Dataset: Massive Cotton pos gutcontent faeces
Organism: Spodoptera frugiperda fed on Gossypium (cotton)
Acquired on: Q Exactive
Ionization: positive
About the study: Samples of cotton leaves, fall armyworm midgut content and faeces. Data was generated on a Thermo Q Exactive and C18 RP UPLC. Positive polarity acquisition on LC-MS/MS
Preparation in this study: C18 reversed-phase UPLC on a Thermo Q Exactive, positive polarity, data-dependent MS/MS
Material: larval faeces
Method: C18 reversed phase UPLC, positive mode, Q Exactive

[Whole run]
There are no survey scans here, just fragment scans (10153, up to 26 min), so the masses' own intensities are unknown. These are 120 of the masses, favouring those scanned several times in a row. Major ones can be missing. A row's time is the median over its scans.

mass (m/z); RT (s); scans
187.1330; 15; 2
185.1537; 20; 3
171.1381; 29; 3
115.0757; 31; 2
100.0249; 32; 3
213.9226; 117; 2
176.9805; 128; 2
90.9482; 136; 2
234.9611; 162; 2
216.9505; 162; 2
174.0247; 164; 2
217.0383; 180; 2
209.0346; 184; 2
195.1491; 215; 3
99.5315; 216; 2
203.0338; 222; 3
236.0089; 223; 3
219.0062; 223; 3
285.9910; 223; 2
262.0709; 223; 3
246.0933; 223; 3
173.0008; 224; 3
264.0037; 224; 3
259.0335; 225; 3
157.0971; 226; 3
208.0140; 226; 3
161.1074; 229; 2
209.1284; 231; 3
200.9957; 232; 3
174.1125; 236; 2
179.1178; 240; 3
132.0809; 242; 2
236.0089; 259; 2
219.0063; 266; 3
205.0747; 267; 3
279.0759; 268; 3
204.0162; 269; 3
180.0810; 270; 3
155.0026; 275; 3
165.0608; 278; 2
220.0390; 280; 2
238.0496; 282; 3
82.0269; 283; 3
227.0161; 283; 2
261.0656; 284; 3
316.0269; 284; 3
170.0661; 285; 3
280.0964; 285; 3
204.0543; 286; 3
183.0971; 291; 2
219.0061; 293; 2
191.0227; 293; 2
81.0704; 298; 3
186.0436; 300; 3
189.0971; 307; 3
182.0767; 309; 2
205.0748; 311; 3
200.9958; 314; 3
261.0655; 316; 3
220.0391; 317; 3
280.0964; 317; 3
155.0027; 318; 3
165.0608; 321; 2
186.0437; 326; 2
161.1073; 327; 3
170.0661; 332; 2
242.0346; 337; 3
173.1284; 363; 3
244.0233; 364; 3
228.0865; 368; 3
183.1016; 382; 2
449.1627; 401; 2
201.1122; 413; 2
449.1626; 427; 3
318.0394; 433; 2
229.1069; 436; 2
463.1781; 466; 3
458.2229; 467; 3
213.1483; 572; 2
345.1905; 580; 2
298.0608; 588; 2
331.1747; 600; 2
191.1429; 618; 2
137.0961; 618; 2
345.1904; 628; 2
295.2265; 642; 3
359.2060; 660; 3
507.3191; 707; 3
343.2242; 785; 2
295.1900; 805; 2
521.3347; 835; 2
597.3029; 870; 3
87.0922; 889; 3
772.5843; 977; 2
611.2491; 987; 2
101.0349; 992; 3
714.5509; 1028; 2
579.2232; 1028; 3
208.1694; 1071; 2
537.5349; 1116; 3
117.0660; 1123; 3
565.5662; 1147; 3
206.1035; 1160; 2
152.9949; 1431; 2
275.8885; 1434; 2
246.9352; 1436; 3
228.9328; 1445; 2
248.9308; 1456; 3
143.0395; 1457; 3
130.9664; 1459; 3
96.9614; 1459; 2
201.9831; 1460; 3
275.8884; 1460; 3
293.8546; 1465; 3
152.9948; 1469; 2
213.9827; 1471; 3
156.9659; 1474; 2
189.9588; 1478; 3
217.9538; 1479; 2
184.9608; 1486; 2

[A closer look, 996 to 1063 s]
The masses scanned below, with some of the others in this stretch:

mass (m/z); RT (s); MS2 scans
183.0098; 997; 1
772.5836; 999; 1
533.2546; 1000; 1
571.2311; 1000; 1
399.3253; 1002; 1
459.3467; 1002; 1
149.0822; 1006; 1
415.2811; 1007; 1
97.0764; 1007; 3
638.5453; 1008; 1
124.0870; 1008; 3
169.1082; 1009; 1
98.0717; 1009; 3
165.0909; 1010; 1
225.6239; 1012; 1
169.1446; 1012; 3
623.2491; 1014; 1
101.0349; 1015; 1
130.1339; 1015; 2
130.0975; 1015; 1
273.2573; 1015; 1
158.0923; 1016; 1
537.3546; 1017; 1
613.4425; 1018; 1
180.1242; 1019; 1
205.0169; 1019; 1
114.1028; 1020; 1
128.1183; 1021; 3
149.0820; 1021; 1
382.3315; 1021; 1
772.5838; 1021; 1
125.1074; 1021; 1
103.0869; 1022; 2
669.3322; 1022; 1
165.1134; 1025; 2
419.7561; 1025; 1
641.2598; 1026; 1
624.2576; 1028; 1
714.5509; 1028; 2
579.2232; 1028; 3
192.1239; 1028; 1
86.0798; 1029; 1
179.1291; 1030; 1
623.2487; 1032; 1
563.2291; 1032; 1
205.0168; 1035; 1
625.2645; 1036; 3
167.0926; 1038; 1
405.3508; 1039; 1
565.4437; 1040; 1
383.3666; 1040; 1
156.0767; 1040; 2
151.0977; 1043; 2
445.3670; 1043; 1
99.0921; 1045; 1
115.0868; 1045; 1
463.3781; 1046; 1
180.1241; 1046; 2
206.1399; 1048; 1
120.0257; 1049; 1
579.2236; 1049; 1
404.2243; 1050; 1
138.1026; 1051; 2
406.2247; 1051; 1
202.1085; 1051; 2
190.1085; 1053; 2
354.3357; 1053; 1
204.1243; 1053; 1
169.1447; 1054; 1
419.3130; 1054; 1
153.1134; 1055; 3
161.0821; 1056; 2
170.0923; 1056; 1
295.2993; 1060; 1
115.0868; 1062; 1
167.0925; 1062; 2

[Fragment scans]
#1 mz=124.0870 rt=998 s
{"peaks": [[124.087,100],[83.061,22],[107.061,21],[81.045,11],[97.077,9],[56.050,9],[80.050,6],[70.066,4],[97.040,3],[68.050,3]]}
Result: Ion formula C6H10N3+; adduct and structure open. Estimated probability 1.00.
Peak formulas, by exact mass:
  124.087 = precursor
  107.061 = C6H7N2+ (loss of NH3)
  97.077 = C5H9N2+ (loss of HCN)
  83.061 = C4H7N2+ (loss of C2H3N)
  81.045 = C4H5N2+ (loss of C2H5N)
  80.050 = C5H6N+ (loss of CH4N2)
  70.066 = C4H8N+ (loss of C2H2N2)
  68.050 = C4H6N+ (loss of C2H4N2)
  56.050 = C3H6N+ (loss of C3H4N2)

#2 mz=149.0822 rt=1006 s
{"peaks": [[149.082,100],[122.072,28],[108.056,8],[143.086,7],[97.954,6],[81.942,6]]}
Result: Likely formula C7H8N4 ([M+H]+, ion C7H9N4+). Estimated probability 0.93.
Peak formulas, by exact mass:
  149.082 = precursor
  122.072 = C6H8N3+ (loss of HCN)
  108.056 = C5H6N3+ (loss of C2H3N)
Possible structures for C7H8N4 [M+H]+ (probability):
  3-methyl-1,2-dihydropyrimido[4,5-c]pyridazine, CC1=Cc2cncnc2NN1, p=7%
  2-[methyl(pyrazin-2-yl)amino]acetonitrile, CN(CC#N)c1cnccn1, p=6%
  7,8-dimethylpyrazolo[1,5-b][1,2,4]triazine, Cc1nn2nccnc2c1C, p=4%
  none of these, p=83%

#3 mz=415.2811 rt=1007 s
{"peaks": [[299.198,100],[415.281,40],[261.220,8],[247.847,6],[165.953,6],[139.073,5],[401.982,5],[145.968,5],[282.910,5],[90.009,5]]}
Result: Tentative composition C24H40NaO4+. Estimated probability 0.79.
Peak formulas, by exact mass:
  415.281 = precursor
  299.198 = C18H28NaO2+ (loss of C6H12O2)
  261.220 = C16H30NaO+ (loss of C8H10O3)
  139.073 = C6H12NaO2+

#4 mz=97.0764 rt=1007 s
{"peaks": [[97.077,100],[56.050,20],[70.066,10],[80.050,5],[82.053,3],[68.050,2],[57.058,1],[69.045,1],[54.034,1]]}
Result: Ion formula C5H9N2+; adduct and structure open. Estimated probability 1.00.
Peak formulas, by exact mass:
  97.077 = precursor
  80.050 = C5H6N+ (loss of NH3)
  70.066 = C4H8N+ (loss of HCN)
  68.050 = C4H6N+ (loss of CH3N)
  56.050 = C3H6N+ (loss of C2H3N)

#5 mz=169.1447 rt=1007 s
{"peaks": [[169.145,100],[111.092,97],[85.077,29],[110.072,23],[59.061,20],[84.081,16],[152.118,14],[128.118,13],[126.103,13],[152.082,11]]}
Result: Ion formula C8H17N4+; adduct and structure open. Estimated probability 0.99.
Peak formulas, by exact mass:
  169.145 = precursor
  152.118 = C8H14N3+ (loss of NH3)
  128.118 = C6H14N3+ (loss of C2H3N)
  126.103 = C6H12N3+ (loss of C2H5N)
  111.092 = C6H11N2+ (loss of C2H6N2)
  110.072 = C5H8N3+ (loss of C3H9N)
  85.077 = C4H9N2+ (loss of C4H8N2)
  84.081 = C5H10N+ (loss of C3H7N3)
  59.061 = C2H7N2+ (loss of C6H10N2)

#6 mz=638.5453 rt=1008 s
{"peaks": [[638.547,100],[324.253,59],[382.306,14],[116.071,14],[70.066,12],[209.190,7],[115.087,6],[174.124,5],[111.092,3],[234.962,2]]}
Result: Low-mass fragments fit 174.124 C7H16N3O2+, 116.071 C5H10NO2+, 115.087 C5H11N2O+, 70.066 C4H8N+. Possible markers: 70.066 (proline immonium). Ranked ion formulas (unconfirmed): C37H72N3O5+, score 0.22.

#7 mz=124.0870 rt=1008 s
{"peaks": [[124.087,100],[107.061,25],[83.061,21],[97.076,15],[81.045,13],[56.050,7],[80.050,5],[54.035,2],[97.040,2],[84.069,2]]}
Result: Ion formula C6H10N3+; adduct and structure open. Estimated probability 1.00.
Peak formulas, by exact mass:
  124.087 = precursor
  107.061 = C6H7N2+ (loss of NH3)
  97.076 = C5H9N2+ (loss of HCN)
  83.061 = C4H7N2+ (loss of C2H3N)
  81.045 = C4H5N2+ (loss of C2H5N)
  80.050 = C5H6N+ (loss of CH4N2)
  56.050 = C3H6N+ (loss of C3H4N2)
  54.035 = C3H4N+ (loss of C3H6N2)

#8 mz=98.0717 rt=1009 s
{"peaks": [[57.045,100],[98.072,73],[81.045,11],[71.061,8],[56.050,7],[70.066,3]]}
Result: Ion formula C4H8N3+; adduct and structure open. Estimated probability 0.99.
Peak formulas, by exact mass:
  98.072 = precursor
  81.045 = C4H5N2+ (loss of NH3)
  71.061 = C3H7N2+ (loss of HCN)
  57.045 = C2H5N2+ (loss of C2H3N)
  56.050 = C3H6N+ (loss of CH2N2)

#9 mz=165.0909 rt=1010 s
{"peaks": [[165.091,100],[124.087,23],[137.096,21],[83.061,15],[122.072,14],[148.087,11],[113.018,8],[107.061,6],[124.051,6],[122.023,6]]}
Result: Tentative composition C10H13O2+. This spectrum alone may not be enough to confirm it.

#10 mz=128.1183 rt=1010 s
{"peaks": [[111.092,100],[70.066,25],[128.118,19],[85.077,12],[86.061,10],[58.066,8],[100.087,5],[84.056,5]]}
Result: Ion formula C6H14N3+; adduct and structure open. Estimated probability 1.00.
Peak formulas, by exact mass:
  128.118 = precursor
  111.092 = C6H11N2+ (loss of NH3)
  100.087 = C4H10N3+ (loss of C2H4)
  85.077 = C4H9N2+ (loss of C2H5N)
  84.056 = C3H6N3+ (loss of C3H8)
  70.066 = C4H8N+ (loss of C2H6N2)
  58.066 = C3H8N+ (loss of C3H6N2)
Possible structures for C6H13N3 [M+H]+ (probability):
  (2-methyl-1,4,5,6-tetrahydropyrimidin-6-yl)methanamine, CC1=NCCC(CN)N1, p=12%
  3-(3-aminopropylamino)propanenitrile, N#CCCNCCCN, p=6%
  none of these, p=82%

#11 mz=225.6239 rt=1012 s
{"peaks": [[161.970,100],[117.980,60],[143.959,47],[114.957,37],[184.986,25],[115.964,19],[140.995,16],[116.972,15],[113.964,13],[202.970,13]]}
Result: Likely inorganic or metal-containing ion. Estimated probability 0.65.

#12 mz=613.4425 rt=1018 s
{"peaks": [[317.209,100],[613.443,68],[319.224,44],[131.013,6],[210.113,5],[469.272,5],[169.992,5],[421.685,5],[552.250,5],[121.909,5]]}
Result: Ranked ion formulas (unconfirmed): C33H61N2O8+, score 0.30.

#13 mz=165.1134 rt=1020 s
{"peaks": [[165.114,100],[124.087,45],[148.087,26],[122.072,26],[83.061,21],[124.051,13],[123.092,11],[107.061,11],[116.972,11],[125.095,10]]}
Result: Ion formula C8H13N4+; adduct and structure open. Estimated probability 1.00.
Peak formulas, by exact mass:
  165.114 = precursor
  148.087 = C8H10N3+ (loss of NH3)
  124.087 = C6H10N3+ (loss of C2H3N)
  123.092 = C7H11N2+ (loss of CH2N2)
  122.072 = C6H8N3+ (loss of C2H5N)
  107.061 = C6H7N2+ (loss of C2H6N2)
  83.061 = C4H7N2+ (loss of C4H6N2)

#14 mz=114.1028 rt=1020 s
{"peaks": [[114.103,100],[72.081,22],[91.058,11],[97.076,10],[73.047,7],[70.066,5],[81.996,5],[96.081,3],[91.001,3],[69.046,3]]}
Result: Ion formula C5H12N3+; adduct and structure open. Estimated probability 1.00.
Peak formulas, by exact mass:
  114.103 = precursor
  97.076 = C5H9N2+ (loss of NH3)
  72.081 = C4H10N+ (loss of CH2N2)
  70.066 = C4H8N+ (loss of CH4N2)
  69.046 = C3H5N2+ (loss of C2H7N)
Possible structures for C5H11N3 [M+H]+ (probability):
  pyrrolidine-1-carboximidamide, N=C(N)N1CCCC1, p=8%
  4,5-dimethyl-4,5-dihydro-1H-imidazol-2-amine, CC1N=C(N)NC1C, p=3%
  4,5,6,7-tetrahydro-1H-1,3-diazepin-2-amine, NC1=NCCCCN1, p=3%
  none of these, p=86%

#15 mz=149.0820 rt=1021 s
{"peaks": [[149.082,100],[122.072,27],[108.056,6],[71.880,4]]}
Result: Likely formula C7H8N4 ([M+H]+, ion C7H9N4+). Estimated probability 0.94.
Peak formulas, by exact mass:
  149.082 = precursor
  122.072 = C6H8N3+ (loss of HCN)
  108.056 = C5H6N3+ (loss of C2H3N)
Possible structures for C7H8N4 [M+H]+ (probability):
  3-methyl-1,2-dihydropyrimido[4,5-c]pyridazine, CC1=Cc2cncnc2NN1, p=14%
  8-methylimidazo[1,5-a]pyrimidin-3-amine, Cc1ncn2cc(N)cnc12, p=8%
  5,7-Dimethyl-[1,2,4]triazolo[4,3-a]pyrimidine, Cc1cc(C)n2cnnc2n1, p=5%
  none of these, p=73%

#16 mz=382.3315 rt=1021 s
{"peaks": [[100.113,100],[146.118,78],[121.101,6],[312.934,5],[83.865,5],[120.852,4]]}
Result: Ion formula C23H44NO3+; adduct and structure open. Estimated probability 1.00.
Peak formulas, by exact mass:
  146.118 = C7H16NO2+
  121.101 = C9H13+
  100.113 = C6H14N+

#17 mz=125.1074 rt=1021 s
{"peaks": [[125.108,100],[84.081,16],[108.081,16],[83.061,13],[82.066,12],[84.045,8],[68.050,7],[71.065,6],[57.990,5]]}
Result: Ion formula C7H13N2+; adduct and structure open. Estimated probability 0.98.
Peak formulas, by exact mass:
  125.108 = precursor
  108.081 = C7H10N+ (loss of NH3)
  84.081 = C5H10N+ (loss of C2H3N)
  83.061 = C4H7N2+ (loss of C3H6)
  82.066 = C5H8N+ (loss of C2H5N)
  68.050 = C4H6N+ (loss of C3H7N)

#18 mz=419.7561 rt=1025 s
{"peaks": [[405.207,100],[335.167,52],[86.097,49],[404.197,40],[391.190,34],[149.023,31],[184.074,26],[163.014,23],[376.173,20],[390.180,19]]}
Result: Low-mass fragments fit 86.097 C5H12N+.

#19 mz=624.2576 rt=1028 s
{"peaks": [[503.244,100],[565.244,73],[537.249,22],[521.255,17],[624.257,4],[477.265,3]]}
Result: Ranked ion formulas (unconfirmed): C35H39NNaO8+, score 0.09.

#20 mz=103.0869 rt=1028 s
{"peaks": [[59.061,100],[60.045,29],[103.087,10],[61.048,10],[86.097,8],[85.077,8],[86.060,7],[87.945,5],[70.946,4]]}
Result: Likely formula C4H10N2O ([M+H]+, ion C4H11N2O+). Estimated probability 0.90.
Peak formulas, by exact mass:
  103.087 = precursor
  86.060 = C4H8NO+ (loss of NH3)
  85.077 = C4H9N2+ (loss of H2O)
  60.045 = C2H6NO+ (loss of C2H5N)
  59.061 = C2H7N2+ (loss of C2H4O)
Possible structures for C4H10N2O [M+H]+ (probability):
  2,5-dimethyl-1,3,4-oxadiazolidine, CC1NNC(C)O1, p=9%
  3,5-dimethyl-1,2,4-oxadiazolidine, CC1NOC(C)N1, p=3%
  none of these, p=88%

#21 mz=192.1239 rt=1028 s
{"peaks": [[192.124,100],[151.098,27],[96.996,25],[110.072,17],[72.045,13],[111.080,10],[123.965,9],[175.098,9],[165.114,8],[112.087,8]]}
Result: Ion formula C9H14N5+; adduct and structure open. Estimated probability 1.00.
Peak formulas, by exact mass:
  192.124 = precursor
  175.098 = C9H11N4+ (loss of NH3)
  165.114 = C8H13N4+ (loss of HCN)
  151.098 = C7H11N4+ (loss of C2H3N)
  112.087 = C5H10N3+ (loss of C4H4N2)
  110.072 = C5H8N3+ (loss of C4H6N2)

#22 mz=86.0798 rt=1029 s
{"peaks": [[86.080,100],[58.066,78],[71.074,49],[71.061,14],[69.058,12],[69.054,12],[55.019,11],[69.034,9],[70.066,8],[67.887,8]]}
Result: Losses from the precursor: NH3 to 69.054.

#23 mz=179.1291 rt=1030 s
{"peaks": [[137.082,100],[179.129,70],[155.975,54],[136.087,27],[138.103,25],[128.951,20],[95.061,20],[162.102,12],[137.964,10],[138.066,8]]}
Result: Ion formula C9H15N4+; adduct and structure open. Estimated probability 0.98.
Peak formulas, by exact mass:
  179.129 = precursor
  162.102 = C9H12N3+ (loss of NH3)
  138.103 = C7H12N3+ (loss of C2H3N)
  137.082 = C6H9N4+ (loss of C3H6)
  136.087 = C7H10N3+ (loss of C2H5N)
  95.061 = C5H7N2+ (loss of C4H8N2)

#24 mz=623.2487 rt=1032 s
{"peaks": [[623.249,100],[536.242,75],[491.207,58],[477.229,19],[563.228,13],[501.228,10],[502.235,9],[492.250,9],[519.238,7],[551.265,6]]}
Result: C34H39O11+ fits the precursor's mass; [M+H]+ of C34H38O11. Structure not assigned.
Peak formulas, by exact mass:
  623.249 = precursor
  563.228 = C32H35O9+ (loss of C2H4O2)
  551.265 = C32H39O8+ (loss of C2O3)
  536.242 = C31H36O8+•
  519.238 = C31H35O7+ (loss of C3H4O4)
  502.235 = C31H34O6+•
  501.228 = C31H33O6+ (loss of C3H6O5)
  492.250 = C30H36O6+•
  491.207 = C29H31O7+ (loss of C5H8O4)
  477.229 = C29H33O6+ (loss of C5H6O5)

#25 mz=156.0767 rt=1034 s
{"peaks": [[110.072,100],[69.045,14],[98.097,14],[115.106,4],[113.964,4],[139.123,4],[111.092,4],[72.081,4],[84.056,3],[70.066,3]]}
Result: Likely formula C6H9N3O2 ([M+H]+, ion C6H10N3O2+). Estimated probability 0.97.
Peak formulas, by exact mass:
  110.072 = C5H8N3+ (loss of CH2O2)
  69.045 = C3H5N2+ (loss of C3H5NO2)
Possible structures for C6H9N3O2 [M+H]+ (probability):
  histidine, NC(Cc1c[nH]cn1)C(=O)O, p=29%
  2-(1H-imidazol-5-ylamino)propanoic acid, CC(Nc1cnc[nH]1)C(=O)O, p=8%
  none of these, p=63%

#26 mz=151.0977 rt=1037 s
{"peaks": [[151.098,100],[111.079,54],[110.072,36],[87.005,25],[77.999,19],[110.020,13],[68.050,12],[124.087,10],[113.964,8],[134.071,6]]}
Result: Ion formula C7H11N4+; adduct and structure open. Estimated probability 0.94.
Peak formulas, by exact mass:
  151.098 = precursor
  134.071 = C7H8N3+ (loss of NH3)
  124.087 = C6H10N3+ (loss of HCN)
  110.072 = C5H8N3+ (loss of C2H3N)
  68.050 = C4H6N+ (loss of C3H5N3)

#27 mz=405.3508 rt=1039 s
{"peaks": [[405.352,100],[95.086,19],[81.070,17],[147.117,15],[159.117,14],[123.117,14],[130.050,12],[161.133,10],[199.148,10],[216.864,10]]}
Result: Tentative composition C28H46Na+. Another ion of the same compound would help confirm this. Estimated probability 0.89.
Peak formulas, by exact mass:
  405.352 = precursor
  199.148 = C15H19+
  161.133 = C12H17+
  159.117 = C12H15+
  147.117 = C11H15+
  123.117 = C9H15+
  95.086 = C7H11+
  81.070 = C6H9+

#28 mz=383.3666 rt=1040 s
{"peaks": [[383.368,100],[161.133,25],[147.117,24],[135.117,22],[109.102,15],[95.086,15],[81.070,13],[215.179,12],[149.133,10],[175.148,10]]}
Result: Ion formula C28H47+; adduct and structure open. Estimated probability 1.00. Likely class: Steroids and steroid derivatives.
Peak formulas, by exact mass:
  383.368 = precursor
  215.179 = C16H23+ (loss of C12H24)
  175.148 = C13H19+
  161.133 = C12H17+
  149.133 = C11H17+
  147.117 = C11H15+
  135.117 = C10H15+
  109.102 = C8H13+
  95.086 = C7H11+
  81.070 = C6H9+

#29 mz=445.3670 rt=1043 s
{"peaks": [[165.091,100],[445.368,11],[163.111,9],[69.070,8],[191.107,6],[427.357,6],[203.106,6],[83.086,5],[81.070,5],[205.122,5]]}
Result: Ion formula C29H49O3+; adduct and structure open. Estimated probability 1.00. Likely class: Prenol lipids.
Peak formulas, by exact mass:
  445.368 = precursor
  427.357 = C29H47O2+ (loss of H2O)
  205.122 = C13H17O2+
  203.106 = C13H15O2+
  191.107 = C12H15O2+
  165.091 = C10H13O2+
  163.111 = C11H15O+
  83.086 = C6H11+
  81.070 = C6H9+
  69.070 = C5H9+

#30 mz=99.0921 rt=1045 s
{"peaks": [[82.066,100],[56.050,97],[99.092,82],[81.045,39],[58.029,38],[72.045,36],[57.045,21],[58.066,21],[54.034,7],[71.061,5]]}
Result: Ion formula C5H11N2+; adduct and structure open. Estimated probability 0.99.
Peak formulas, by exact mass:
  99.092 = precursor
  82.066 = C5H8N+ (loss of NH3)
  71.061 = C3H7N2+ (loss of C2H4)
  58.066 = C3H8N+ (loss of C2H3N)
  57.045 = C2H5N2+ (loss of C3H6)
  56.050 = C3H6N+ (loss of C2H5N)
  54.034 = C3H4N+ (loss of C2H7N)

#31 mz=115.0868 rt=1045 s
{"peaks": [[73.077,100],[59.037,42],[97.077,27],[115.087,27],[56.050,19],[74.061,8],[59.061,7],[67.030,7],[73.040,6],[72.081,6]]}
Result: Likely formula C5H10N2O ([M+H]+, ion C5H11N2O+). Estimated probability 0.91.
Peak formulas, by exact mass:
  115.087 = precursor
  97.077 = C5H9N2+ (loss of H2O)
  74.061 = C3H8NO+ (loss of C2H3N)
  73.077 = C3H9N2+ (loss of C2H2O)
  73.040 = C2H5N2O+ (loss of C3H6)
  72.081 = C4H10N+ (loss of HNCO)
  67.030 = C3H3N2+
  59.061 = C2H7N2+ (loss of C3H4O)
  56.050 = C3H6N+ (loss of C2H5NO)

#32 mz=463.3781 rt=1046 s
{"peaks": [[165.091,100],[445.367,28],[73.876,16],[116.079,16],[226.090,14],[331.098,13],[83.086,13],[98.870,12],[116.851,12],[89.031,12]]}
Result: Ion formula C29H51O4+; adduct and structure open. Estimated probability 0.95. Likely class: Prenol lipids.
Peak formulas, by exact mass:
  445.367 = C29H49O3+ (loss of H2O)
  165.091 = C10H13O2+
  83.086 = C6H11+
Possible structures for C29H50O4 [M+H]+ (probability):
  Cc1c(C)c2c(c(C)c1O)CCC(C)(CCCC(C)CCCC(C)(O)CCCC(C)(C)O)O2, p=11%
  Cc1c(C)c2c(c(C)c1O)CCC(C)(CCCC(C)CC(O)CC(C)CCCC(C)(C)O)O2, p=6%
  Cc1c(C)c2c(c(C)c1O)CCC(C)(CCCC(C)CCCC(C)CCCC(C)(O)CO)O2 (in silico), p=5%
  none of these, p=78%

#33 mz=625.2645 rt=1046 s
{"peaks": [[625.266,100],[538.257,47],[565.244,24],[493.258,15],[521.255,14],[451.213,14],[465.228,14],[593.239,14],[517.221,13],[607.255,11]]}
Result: Tentative composition C35H37N4O7+.

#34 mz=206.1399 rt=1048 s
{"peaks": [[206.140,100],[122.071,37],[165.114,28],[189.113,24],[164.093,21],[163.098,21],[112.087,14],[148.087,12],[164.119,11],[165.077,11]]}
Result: Ion formula C10H16N5+; adduct and structure open. Estimated probability 0.97.
Peak formulas, by exact mass:
  206.140 = precursor
  189.113 = C10H13N4+ (loss of NH3)
  165.114 = C8H13N4+ (loss of C2H3N)
  164.119 = C9H14N3+ (loss of CH2N2)
  164.093 = C7H10N5+ (loss of C3H6)
  163.098 = C8H11N4+ (loss of C2H5N)
  148.087 = C8H10N3+ (loss of C2H6N2)
  122.071 = C6H8N3+ (loss of C4H8N2)
  112.087 = C5H10N3+ (loss of C5H6N2)

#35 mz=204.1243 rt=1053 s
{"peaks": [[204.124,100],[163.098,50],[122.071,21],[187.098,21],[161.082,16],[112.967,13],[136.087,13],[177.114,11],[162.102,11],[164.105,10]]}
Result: Ion formula C10H14N5+; adduct and structure open. Estimated probability 1.00.
Peak formulas, by exact mass:
  204.124 = precursor
  187.098 = C10H11N4+ (loss of NH3)
  164.105 = C8H12N4+•
  163.098 = C8H11N4+ (loss of C2H3N)
  162.102 = C9H12N3+ (loss of CH2N2)
  161.082 = C8H9N4+ (loss of C2H5N)
  136.087 = C7H10N3+ (loss of C3H4N2)
  122.071 = C6H8N3+ (loss of C4H6N2)

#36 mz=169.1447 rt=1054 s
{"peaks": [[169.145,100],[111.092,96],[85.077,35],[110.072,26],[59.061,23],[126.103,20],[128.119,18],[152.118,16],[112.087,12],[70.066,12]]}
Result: Ion formula C8H17N4+; adduct and structure open. Estimated probability 0.99.
Peak formulas, by exact mass:
  169.145 = precursor
  152.118 = C8H14N3+ (loss of NH3)
  128.119 = C6H14N3+ (loss of C2H3N)
  126.103 = C6H12N3+ (loss of C2H5N)
  112.087 = C5H10N3+ (loss of C3H7N)
  111.092 = C6H11N2+ (loss of C2H6N2)
  110.072 = C5H8N3+ (loss of C3H9N)
  85.077 = C4H9N2+ (loss of C4H8N2)
  70.066 = C4H8N+ (loss of C4H9N3)
  59.061 = C2H7N2+ (loss of C6H10N2)

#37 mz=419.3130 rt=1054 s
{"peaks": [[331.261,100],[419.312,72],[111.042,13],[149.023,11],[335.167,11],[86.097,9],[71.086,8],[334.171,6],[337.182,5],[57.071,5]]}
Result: Likely formula C24H44O4 ([M+Na]+, ion C24H44NaO4+). Estimated probability 0.89. Likely class: Fatty Acyls.
Peak formulas, by exact mass:
  419.312 = precursor
  331.261 = C20H36NaO2+ (loss of C4H8O2)
  111.042 = C4H8NaO2+
  71.086 = C5H11+
  57.071 = C4H9+

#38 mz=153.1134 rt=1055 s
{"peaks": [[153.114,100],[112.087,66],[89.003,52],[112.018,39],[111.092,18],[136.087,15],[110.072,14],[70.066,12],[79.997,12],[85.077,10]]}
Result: Ion formula C7H13N4+; adduct and structure open. Estimated probability 0.97.
Peak formulas, by exact mass:
  153.114 = precursor
  136.087 = C7H10N3+ (loss of NH3)
  112.087 = C5H10N3+ (loss of C2H3N)
  111.092 = C6H11N2+ (loss of CH2N2)
  110.072 = C5H8N3+ (loss of C2H5N)
  85.077 = C4H9N2+ (loss of C3H4N2)
  70.066 = C4H8N+ (loss of C3H5N3)

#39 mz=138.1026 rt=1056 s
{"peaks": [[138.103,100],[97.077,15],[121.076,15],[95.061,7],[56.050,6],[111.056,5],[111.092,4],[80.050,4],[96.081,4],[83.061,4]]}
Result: Ion formula C7H12N3+; adduct and structure open. Estimated probability 1.00.
Peak formulas, by exact mass:
  138.103 = precursor
  121.076 = C7H9N2+ (loss of NH3)
  111.092 = C6H11N2+ (loss of HCN)
  97.077 = C5H9N2+ (loss of C2H3N)
  96.081 = C6H10N+ (loss of CH2N2)
  95.061 = C5H7N2+ (loss of C2H5N)
  83.061 = C4H7N2+ (loss of C3H5N)
  80.050 = C5H6N+ (loss of C2H6N2)
  56.050 = C3H6N+ (loss of C4H6N2)

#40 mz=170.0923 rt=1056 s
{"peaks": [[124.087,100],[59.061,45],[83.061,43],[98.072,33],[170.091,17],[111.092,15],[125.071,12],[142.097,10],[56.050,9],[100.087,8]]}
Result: Ion formula C7H12N3O2+; adduct and structure open. Estimated probability 1.00.
Peak formulas, by exact mass:
  170.091 = precursor
  142.097 = C6H12N3O+ (loss of CO)
  125.071 = C6H9N2O+ (loss of CH3NO)
  124.087 = C6H10N3+ (loss of CH2O2)
  111.092 = C6H11N2+ (loss of CHNO2)
  100.087 = C4H10N3+ (loss of C3H2O2)
  98.072 = C4H8N3+ (loss of C3H4O2)
  83.061 = C4H7N2+ (loss of C3H5NO2)
  59.061 = C2H7N2+ (loss of C5H5NO2)
  56.050 = C3H6N+ (loss of C4H6N2O2)

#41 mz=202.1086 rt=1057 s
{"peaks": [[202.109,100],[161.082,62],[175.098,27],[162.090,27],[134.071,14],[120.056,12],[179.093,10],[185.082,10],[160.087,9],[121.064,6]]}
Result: Ion formula C10H12N5+; adduct and structure open. Estimated probability 0.99.
Peak formulas, by exact mass:
  202.109 = precursor
  185.082 = C10H9N4+ (loss of NH3)
  175.098 = C9H11N4+ (loss of HCN)
  162.090 = C8H10N4+•
  161.082 = C8H9N4+ (loss of C2H3N)
  160.087 = C9H10N3+ (loss of CH2N2)
  134.071 = C7H8N3+ (loss of C3H4N2)
  120.056 = C6H6N3+ (loss of C4H6N2)

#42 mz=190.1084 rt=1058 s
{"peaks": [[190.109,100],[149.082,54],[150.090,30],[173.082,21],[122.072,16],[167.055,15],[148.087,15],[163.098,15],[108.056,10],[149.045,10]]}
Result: Tentative composition C9H12N5+. Estimated probability 0.76.
Peak formulas, by exact mass:
  190.109 = precursor
  173.082 = C9H9N4+ (loss of NH3)
  163.098 = C8H11N4+ (loss of HCN)
  150.090 = C7H10N4+•
  149.082 = C7H9N4+ (loss of C2H3N)
  148.087 = C8H10N3+ (loss of CH2N2)
  122.072 = C6H8N3+ (loss of C3H4N2)
  108.056 = C5H6N3+ (loss of C4H6N2)

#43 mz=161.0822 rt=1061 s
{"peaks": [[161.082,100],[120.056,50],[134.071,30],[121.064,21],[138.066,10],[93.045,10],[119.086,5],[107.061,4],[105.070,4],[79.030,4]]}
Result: Ion formula C8H9N4+; adduct and structure open. Estimated probability 1.00.
Peak formulas, by exact mass:
  161.082 = precursor
  134.071 = C7H8N3+ (loss of HCN)
  121.064 = C6H7N3+•
  120.056 = C6H6N3+ (loss of C2H3N)
  107.061 = C6H7N2+ (loss of C2H2N2)
  93.045 = C5H5N2+ (loss of C3H4N2)
  79.030 = C4H3N2+ (loss of C4H6N2)

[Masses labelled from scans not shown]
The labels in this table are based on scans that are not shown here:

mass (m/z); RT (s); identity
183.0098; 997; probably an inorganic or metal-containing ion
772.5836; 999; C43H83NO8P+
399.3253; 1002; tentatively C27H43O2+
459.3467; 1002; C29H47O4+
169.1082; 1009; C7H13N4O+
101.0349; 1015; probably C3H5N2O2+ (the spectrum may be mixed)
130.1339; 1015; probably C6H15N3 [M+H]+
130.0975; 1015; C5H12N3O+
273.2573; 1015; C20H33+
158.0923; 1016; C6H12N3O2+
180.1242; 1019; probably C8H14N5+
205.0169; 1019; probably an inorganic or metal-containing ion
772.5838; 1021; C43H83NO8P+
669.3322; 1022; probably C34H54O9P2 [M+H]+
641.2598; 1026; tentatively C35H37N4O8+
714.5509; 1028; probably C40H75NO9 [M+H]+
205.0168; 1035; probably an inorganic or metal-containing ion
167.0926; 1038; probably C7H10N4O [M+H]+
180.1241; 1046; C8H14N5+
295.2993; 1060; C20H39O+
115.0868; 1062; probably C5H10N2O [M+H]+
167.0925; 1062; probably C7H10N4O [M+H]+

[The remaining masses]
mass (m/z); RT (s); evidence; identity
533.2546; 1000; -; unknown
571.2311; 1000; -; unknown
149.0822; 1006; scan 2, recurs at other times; probably C7H8N4 [M+H]+ (perhaps background, or a peak's tail)
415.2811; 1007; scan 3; tentatively C24H40NaO4+
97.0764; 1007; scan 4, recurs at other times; C5H9N2+ (perhaps background, or a peak's tail)
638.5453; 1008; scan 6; unknown
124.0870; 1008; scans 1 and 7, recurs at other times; C6H10N3+ (perhaps background, or a peak's tail)
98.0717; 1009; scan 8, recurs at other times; C4H8N3+ (perhaps background, or a peak's tail)
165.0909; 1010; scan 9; tentatively C10H13O2+
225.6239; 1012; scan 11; probably an inorganic or metal-containing ion
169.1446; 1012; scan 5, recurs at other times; C8H17N4+ (perhaps background, or a peak's tail)
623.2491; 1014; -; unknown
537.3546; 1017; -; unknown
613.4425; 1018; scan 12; unknown
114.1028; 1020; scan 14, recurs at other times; C5H12N3+ (perhaps background, or a peak's tail)
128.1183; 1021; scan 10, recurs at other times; C6H14N3+ (perhaps background, or a peak's tail)
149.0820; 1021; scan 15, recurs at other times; probably C7H8N4 [M+H]+ (perhaps background, or a peak's tail)
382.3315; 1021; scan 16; C23H44NO3+
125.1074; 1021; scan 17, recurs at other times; C7H13N2+ (perhaps background, or a peak's tail)
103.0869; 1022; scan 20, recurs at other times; probably C4H10N2O [M+H]+ (perhaps background, or a peak's tail)
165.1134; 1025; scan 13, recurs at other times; C8H13N4+ (perhaps background, or a peak's tail)
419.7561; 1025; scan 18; unknown
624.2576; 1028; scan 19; unknown
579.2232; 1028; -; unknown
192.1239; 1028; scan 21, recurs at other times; C9H14N5+ (perhaps background, or a peak's tail)
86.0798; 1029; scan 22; unknown
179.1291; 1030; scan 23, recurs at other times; C9H15N4+ (perhaps background, or a peak's tail)
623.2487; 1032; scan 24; probably C34H38O11 [M+H]+
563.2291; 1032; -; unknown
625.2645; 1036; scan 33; tentatively C35H37N4O7+
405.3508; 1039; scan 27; tentatively C28H46Na+
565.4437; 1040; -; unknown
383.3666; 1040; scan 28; C28H47+
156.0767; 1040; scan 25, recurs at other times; probably C6H9N3O2 [M+H]+ (perhaps background, or a peak's tail)
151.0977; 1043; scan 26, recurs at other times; C7H11N4+ (perhaps background, or a peak's tail)
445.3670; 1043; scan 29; C29H49O3+
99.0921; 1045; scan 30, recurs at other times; C5H11N2+ (perhaps background, or a peak's tail)
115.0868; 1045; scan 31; probably C5H10N2O [M+H]+
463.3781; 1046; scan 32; C29H51O4+
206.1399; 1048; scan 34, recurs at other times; C10H16N5+ (perhaps background, or a peak's tail)
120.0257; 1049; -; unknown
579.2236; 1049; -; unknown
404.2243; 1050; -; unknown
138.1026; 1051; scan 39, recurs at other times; C7H12N3+ (perhaps background, or a peak's tail)
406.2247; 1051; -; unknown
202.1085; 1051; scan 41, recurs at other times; C10H12N5+ (perhaps background, or a peak's tail)
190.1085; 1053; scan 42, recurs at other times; tentatively C9H12N5+ (perhaps background, or a peak's tail)
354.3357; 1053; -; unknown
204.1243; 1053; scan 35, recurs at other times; C10H14N5+ (perhaps background, or a peak's tail)
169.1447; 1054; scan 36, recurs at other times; C8H17N4+ (perhaps background, or a peak's tail)
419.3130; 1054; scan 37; probably C24H44O4 [M+Na]+
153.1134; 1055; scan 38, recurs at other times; C7H13N4+ (perhaps background, or a peak's tail)
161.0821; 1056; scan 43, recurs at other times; C8H9N4+ (perhaps background, or a peak's tail)
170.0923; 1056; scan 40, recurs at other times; C7H12N3O2+ (perhaps background, or a peak's tail)